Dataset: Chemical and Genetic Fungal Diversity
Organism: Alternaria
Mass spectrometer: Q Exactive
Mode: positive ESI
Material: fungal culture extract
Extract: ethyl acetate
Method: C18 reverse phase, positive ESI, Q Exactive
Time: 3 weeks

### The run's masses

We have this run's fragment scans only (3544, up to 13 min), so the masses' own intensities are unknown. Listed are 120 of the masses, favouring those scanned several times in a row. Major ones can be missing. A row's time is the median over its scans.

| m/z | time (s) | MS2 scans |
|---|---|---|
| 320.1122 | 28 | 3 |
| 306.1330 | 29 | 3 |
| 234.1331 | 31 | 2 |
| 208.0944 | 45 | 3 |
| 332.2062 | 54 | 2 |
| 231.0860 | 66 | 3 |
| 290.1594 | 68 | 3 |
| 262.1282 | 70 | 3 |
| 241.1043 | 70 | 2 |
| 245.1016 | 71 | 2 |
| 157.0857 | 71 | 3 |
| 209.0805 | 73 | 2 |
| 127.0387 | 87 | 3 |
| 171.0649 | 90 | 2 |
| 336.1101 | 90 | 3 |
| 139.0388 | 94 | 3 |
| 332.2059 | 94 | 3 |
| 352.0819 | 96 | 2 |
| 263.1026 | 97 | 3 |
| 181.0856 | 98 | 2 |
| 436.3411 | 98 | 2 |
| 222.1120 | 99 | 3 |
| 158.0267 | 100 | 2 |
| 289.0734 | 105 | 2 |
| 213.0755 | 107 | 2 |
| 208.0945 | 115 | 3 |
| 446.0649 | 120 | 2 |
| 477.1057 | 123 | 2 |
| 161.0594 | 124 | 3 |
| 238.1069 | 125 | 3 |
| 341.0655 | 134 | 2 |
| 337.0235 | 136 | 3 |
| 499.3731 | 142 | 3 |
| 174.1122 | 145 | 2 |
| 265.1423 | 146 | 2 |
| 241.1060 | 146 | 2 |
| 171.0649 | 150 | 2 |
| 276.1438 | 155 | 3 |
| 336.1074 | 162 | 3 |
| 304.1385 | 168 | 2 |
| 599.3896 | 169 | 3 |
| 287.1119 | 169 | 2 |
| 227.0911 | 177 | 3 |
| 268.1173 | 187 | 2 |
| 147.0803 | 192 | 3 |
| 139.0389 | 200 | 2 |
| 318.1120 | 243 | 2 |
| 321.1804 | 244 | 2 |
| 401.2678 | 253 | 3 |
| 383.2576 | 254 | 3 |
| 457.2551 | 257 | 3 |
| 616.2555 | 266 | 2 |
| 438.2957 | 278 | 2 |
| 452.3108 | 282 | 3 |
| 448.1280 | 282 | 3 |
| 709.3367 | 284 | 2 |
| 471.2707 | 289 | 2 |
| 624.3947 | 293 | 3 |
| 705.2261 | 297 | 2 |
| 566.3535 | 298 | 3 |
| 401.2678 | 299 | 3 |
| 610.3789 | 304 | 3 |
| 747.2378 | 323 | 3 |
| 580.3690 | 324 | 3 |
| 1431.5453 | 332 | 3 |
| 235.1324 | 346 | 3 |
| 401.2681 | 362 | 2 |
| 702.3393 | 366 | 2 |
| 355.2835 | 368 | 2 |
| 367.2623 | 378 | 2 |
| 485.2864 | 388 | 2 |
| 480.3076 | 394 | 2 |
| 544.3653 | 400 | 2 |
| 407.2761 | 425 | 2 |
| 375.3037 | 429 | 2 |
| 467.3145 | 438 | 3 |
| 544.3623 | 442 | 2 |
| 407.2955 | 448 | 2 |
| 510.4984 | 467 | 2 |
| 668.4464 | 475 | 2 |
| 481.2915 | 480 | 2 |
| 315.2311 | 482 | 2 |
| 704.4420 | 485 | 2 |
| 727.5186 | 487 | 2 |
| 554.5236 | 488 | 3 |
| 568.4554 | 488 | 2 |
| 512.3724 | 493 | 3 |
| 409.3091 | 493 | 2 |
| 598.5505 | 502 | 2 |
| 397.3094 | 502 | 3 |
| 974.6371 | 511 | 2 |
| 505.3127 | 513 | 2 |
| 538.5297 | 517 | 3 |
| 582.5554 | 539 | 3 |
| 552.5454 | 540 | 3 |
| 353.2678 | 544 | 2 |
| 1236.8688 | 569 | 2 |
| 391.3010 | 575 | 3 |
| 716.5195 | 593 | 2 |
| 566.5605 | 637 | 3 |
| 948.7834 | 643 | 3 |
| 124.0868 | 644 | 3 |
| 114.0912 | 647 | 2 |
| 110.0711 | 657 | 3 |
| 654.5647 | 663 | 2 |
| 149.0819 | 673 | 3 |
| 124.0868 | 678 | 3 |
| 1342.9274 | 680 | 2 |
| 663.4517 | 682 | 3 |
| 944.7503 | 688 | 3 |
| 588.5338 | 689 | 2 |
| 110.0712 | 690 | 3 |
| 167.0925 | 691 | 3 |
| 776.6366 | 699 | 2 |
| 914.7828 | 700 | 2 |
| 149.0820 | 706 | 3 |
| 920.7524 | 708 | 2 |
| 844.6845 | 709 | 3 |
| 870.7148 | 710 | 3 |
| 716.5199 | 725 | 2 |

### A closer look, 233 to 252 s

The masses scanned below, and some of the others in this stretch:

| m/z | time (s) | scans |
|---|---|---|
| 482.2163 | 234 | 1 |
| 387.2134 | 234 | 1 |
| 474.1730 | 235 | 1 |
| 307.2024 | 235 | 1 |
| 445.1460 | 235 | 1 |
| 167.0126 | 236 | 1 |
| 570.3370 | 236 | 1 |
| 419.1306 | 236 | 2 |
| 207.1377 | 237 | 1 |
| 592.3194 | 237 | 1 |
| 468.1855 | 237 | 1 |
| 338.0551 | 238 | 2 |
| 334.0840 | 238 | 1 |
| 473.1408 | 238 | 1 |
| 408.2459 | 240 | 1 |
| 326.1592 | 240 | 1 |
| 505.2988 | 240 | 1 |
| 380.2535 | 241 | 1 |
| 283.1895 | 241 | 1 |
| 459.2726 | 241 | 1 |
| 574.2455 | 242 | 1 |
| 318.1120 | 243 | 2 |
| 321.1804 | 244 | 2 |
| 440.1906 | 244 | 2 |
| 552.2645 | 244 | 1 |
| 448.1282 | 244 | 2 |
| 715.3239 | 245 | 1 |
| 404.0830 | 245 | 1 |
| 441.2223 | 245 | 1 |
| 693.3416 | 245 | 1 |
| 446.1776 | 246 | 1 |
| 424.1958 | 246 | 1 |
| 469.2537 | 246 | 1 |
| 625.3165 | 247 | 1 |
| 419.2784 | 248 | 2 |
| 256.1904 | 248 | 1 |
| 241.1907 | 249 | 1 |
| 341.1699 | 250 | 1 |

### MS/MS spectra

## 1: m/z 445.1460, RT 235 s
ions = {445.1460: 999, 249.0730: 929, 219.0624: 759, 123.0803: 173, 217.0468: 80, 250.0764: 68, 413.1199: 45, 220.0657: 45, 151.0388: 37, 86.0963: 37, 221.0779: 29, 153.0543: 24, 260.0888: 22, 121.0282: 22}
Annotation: Fragments: 249.0730 C11H14NaO5+, 219.0624 C10H12NaO4+. C21H26NaO9+; most likely C21H26O9 as [M+Na]+. No structure assigned. Estimated probability 0.98.

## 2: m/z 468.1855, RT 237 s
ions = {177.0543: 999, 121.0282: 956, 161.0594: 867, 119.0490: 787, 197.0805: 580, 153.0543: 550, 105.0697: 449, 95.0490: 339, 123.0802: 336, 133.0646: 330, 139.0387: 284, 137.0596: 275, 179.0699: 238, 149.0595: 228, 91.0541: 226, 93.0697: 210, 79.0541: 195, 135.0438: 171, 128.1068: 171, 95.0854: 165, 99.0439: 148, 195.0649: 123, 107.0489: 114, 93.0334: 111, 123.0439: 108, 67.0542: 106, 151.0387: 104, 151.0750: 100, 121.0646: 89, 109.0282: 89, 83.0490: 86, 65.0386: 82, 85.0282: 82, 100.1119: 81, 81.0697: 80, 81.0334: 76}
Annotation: Peaks explained: 177.0543 C10H9O3+, 161.0594 C10H9O2+, 121.0282 C7H5O2+, 119.0490 C8H7O+. C22H30NO10+; most likely C22H26O10 as [M+NH4]+. No structure assigned. Estimated probability 0.93.

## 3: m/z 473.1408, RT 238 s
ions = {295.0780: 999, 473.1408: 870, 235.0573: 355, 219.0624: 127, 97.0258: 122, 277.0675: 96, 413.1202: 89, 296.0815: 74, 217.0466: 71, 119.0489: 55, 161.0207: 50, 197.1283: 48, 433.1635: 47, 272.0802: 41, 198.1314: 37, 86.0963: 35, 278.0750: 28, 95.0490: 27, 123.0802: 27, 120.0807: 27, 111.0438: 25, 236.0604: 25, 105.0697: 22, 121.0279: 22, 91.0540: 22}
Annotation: Appears at about the same time as scan 2, and together they fit one molecule, C22H26O10, as [M+NH4]+ there and [M+Na]+ here. That would make the ion C22H26NaO10+.

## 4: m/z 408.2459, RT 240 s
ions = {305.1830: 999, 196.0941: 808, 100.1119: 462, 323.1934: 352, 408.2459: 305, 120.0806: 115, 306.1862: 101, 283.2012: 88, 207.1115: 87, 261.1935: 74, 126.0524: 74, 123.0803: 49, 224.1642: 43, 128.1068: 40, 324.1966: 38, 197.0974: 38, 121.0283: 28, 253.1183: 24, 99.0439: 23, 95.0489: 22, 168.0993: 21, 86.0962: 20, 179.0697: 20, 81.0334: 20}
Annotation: Assigned product ions: 305.1830 C15H26N2NaO3+, 196.0941 C8H15NNaO3+, 100.1119 C6H14N+. C19H35N3NaO5+; most likely C19H35N3O5 as [M+Na]+. No structure assigned. Estimated probability 0.93. Likely class: Carboxylic acids and derivatives.

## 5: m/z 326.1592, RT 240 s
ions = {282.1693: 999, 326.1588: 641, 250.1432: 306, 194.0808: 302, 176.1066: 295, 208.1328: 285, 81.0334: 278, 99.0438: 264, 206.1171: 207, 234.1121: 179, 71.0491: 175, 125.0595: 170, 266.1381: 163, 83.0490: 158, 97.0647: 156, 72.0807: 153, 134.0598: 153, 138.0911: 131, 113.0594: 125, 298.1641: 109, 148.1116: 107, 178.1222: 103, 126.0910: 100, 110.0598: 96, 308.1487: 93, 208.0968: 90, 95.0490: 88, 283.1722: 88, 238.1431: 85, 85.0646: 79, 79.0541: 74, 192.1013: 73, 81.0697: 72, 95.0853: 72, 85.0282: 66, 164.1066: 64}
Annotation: Fragment formulas: 282.1693 C15H24NO4+, 250.1432 C14H20NO3+, 194.0808 C10H12NO3+, 176.1066 C11H14NO+. C16H24NO6+; most likely C16H23NO6 as [M+H]+. No structure assigned. Estimated probability 0.90.
Structure candidates for C16H23NO6 [M+H]+, most likely first:
- Monocrotaline, CC1C(=O)OC2CCN3CC=C(COC(=O)C(C)(O)C1(C)O)C23, p=46%
- CCCC(=NCC(=O)O)C1=C(O)C(C(=O)OC)C(C)(C)CC1=O, p=9%
- none of these, p=45%

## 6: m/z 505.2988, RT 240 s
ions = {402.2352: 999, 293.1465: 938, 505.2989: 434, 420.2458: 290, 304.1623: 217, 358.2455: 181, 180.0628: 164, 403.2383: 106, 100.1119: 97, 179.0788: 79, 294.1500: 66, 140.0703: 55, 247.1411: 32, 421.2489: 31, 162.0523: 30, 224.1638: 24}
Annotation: Assigned ions: 420.2458 C20H35N3NaO5+, 402.2352 C20H33N3NaO4+, 358.2455 C19H33N3NaO2+, 304.1623 C14H23N3NaO3+, 293.1465 C13H22N2NaO4+, 180.0628 C7H11NNaO3+. C24H42N4NaO6+; most likely C24H42N4O6 as [M+Na]+. No structure assigned. Estimated probability 0.84.
Structure candidates for C24H42N4O6 [M+Na]+, most likely first:
- CCC(C)C(NC(=O)C1CCCN1C(C)=O)C(=O)N(C)C(C(=O)N(C)C(C)C(=O)O)C(C)CC (in silico), p=13%
- none of these, p=87%

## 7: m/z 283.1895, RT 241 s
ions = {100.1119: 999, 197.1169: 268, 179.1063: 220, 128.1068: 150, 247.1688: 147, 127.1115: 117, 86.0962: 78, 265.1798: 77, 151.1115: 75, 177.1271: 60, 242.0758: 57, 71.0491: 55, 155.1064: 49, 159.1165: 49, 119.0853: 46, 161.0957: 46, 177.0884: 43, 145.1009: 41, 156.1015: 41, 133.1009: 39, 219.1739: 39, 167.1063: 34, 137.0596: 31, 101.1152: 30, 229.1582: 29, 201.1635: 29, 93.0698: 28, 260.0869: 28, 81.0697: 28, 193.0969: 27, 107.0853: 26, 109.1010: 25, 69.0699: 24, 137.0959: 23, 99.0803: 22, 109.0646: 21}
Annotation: Losses from the precursor: 2 H2O to 247.1688. Assigned product ions: 197.1169 C11H17O3+, 179.1063 C11H15O2+. Ion formula C16H27O4+; adduct and structure open. Much of the strong signal is not assigned to this ion.

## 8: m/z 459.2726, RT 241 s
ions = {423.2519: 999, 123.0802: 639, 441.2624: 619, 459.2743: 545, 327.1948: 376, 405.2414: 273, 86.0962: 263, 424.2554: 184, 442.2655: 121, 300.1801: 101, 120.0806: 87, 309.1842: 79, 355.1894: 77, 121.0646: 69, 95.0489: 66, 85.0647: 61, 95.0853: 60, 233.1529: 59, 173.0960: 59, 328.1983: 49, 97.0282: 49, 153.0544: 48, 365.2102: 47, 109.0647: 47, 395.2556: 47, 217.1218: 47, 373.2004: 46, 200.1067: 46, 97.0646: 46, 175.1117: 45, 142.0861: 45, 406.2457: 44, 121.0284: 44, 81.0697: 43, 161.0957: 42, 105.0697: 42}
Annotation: Losses from the precursor: H2O to 441.2624, 2 H2O to 423.2519, 3 H2O to 405.2414. By mass alone: 123.0802 C8H11O+, 121.0646 C8H9O+, 120.0806 C8H10N+, 95.0489 C6H7O+, 86.0962 C5H12N+.

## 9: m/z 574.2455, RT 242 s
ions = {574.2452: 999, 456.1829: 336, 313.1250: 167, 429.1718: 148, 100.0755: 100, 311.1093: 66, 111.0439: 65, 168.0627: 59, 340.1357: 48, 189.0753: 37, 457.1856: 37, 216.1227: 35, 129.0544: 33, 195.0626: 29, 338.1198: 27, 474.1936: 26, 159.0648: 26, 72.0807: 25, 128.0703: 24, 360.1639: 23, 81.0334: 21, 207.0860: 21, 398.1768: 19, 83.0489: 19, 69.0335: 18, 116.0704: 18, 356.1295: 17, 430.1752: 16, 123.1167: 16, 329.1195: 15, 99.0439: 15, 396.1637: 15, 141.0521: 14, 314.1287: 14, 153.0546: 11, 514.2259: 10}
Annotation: C24H41NNaO13+; most likely C24H41NO13 as [M+Na]+. No structure assigned. Another ion of the same compound would help confirm this. Estimated probability 0.82.

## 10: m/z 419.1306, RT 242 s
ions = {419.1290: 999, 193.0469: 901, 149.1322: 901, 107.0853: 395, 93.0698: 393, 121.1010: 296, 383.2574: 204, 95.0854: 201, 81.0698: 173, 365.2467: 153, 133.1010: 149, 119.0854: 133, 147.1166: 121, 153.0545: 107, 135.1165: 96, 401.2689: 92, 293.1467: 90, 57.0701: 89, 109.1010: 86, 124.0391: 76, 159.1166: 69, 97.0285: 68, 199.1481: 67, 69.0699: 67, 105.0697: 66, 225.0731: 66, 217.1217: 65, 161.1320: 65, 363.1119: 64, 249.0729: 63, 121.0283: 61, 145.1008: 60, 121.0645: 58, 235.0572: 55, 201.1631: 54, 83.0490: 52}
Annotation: Fragment formulas: 193.0469 C8H10NaO4+, 149.1322 C11H17+, 107.0853 C8H11+. Ion formula probably C19H24NaO9+. Estimated probability 0.59.

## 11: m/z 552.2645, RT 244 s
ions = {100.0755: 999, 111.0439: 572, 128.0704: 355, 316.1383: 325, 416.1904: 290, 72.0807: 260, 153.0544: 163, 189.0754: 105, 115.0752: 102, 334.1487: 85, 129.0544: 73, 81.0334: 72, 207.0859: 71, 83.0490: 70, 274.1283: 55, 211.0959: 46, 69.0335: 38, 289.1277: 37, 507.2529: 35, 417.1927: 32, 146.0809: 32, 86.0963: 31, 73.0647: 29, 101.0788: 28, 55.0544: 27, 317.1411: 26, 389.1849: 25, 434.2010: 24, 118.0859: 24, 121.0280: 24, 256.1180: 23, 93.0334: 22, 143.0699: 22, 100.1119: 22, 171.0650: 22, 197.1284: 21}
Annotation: Elutes with scan 9, and together they fit one molecule, C24H41NO13, as [M+Na]+ there and [M+H]+ here. That would make the ion C24H42NO13+.

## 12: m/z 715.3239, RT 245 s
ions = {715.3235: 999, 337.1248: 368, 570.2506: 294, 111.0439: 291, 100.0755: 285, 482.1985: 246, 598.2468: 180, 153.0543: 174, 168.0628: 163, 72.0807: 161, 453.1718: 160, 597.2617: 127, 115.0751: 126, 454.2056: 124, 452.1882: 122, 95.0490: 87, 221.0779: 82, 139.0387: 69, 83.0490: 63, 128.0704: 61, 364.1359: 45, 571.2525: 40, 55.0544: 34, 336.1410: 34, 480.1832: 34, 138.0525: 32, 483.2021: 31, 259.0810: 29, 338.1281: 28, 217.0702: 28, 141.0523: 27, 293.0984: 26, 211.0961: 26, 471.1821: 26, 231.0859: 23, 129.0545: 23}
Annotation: By mass alone: 153.0543 C8H9O3+, 115.0751 C6H11O2+, 111.0439 C6H7O2+, 100.0755 C5H10NO+, 72.0807 C4H10N+.

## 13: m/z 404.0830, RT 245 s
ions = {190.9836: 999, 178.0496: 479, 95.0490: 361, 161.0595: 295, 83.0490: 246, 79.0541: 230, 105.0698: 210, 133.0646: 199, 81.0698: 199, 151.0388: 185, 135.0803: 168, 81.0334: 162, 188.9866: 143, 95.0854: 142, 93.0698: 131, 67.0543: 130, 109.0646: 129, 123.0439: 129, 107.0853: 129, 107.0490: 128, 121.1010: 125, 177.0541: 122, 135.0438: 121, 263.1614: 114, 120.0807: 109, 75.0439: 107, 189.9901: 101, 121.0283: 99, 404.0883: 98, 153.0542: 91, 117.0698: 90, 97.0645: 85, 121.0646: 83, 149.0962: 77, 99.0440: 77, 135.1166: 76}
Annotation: By mass alone: 105.0698 C8H9+, 95.0490 C6H7O+, 83.0490 C5H7O+, 81.0698 C6H9+, 79.0541 C6H7+.

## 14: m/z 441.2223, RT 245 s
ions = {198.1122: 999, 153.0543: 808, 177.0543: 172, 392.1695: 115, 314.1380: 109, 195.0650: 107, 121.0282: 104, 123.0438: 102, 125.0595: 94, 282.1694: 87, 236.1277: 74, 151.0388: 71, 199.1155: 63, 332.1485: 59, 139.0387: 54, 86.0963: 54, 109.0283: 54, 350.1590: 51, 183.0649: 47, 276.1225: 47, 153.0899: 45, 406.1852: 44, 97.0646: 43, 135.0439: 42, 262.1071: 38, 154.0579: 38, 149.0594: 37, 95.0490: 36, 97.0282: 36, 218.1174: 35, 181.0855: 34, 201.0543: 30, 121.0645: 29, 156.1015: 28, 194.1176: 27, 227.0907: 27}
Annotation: Tentative formulas, best first: C21H33N2O8+, score 0.85. Under C21H33N2O8+: fragment formulas: 392.1695 C20H26NO7+, 314.1380 C18H20NO4+, 198.1122 C10H16NO3+, 195.0650 C10H11O4+, 177.0543 C10H9O3+, 153.0543 C8H9O3+.

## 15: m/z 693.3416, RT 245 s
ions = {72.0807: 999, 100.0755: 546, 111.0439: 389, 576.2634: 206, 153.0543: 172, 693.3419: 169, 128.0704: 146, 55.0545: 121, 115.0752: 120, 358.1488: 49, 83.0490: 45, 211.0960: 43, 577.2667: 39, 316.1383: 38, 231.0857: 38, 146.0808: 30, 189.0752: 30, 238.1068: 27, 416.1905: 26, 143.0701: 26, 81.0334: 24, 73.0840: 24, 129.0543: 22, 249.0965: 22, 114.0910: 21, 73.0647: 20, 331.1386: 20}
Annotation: By mass alone: 153.0543 C8H9O3+, 128.0704 C6H10NO2+, 111.0439 C6H7O2+, 100.0755 C5H10NO+, 72.0807 C4H10N+. Tentative formulas, best first: C31H53N2O15+, score 0.17.

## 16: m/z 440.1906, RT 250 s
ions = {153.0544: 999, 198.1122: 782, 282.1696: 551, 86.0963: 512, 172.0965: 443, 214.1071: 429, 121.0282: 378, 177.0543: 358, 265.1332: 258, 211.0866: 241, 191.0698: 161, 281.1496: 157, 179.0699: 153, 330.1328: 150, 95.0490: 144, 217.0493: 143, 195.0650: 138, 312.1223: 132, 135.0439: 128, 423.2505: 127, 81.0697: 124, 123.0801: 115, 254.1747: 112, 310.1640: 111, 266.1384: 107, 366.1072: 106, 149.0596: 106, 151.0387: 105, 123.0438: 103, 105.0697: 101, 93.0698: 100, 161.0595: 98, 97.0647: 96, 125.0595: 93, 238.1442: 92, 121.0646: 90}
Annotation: Peaks explained: 282.1696 C15H24NO4+, 198.1122 C10H16NO3+, 153.0544 C8H9O3+. Ion formula C21H30NO9+; adduct and structure open. Estimated probability 0.94.

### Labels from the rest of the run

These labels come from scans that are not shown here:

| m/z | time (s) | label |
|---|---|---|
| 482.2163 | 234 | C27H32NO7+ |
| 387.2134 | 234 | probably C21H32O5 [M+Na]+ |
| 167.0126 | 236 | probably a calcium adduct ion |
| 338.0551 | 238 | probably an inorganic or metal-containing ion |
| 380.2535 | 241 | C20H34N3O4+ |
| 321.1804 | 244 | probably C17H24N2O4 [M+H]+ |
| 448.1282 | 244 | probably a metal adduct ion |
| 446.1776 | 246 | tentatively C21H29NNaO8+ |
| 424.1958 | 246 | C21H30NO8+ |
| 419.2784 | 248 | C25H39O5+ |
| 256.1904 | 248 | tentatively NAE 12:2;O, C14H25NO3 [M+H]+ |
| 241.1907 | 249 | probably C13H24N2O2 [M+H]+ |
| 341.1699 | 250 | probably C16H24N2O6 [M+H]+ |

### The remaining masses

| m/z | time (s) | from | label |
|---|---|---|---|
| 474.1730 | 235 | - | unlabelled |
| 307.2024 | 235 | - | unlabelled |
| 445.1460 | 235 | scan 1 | probably C21H26O9 [M+Na]+ |
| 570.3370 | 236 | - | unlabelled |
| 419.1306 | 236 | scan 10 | tentatively C19H24NaO9+ |
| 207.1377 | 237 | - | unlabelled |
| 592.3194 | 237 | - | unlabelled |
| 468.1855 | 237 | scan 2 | probably C22H26O10 [M+NH4]+ |
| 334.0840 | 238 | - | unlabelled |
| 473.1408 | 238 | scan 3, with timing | probably [M+Na]+ of the molecule that gives 468.1855 (C22H26O10) |
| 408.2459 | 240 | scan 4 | probably C19H35N3O5 [M+Na]+ |
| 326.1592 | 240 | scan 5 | probably C16H23NO6 [M+H]+ |
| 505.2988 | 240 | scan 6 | probably C24H42N4O6 [M+Na]+ |
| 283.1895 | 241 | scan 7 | probably C16H27O4+ (the spectrum may be mixed) |
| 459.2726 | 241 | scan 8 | unlabelled |
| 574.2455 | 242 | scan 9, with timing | probably [M+Na]+ of the molecule that gives 552.2645 (C24H41NO13) |
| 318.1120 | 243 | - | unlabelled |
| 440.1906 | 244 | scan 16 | C21H30NO9+ |
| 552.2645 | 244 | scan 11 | probably C24H41NO13 [M+H]+ |
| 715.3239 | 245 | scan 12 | unlabelled |
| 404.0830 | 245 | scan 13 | unlabelled |
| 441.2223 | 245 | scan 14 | unlabelled |
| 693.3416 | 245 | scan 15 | unlabelled |
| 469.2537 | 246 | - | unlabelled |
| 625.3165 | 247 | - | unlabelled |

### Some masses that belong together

- At 237 s, 2 masses probably come from one molecule, C22H26O10: 468.1855 [M+NH4]+ and 473.1408 [M+Na]+.
- At 244 s, 2 masses probably come from one molecule, C24H41NO13: 552.2645 [M+H]+ and 574.2455 [M+Na]+.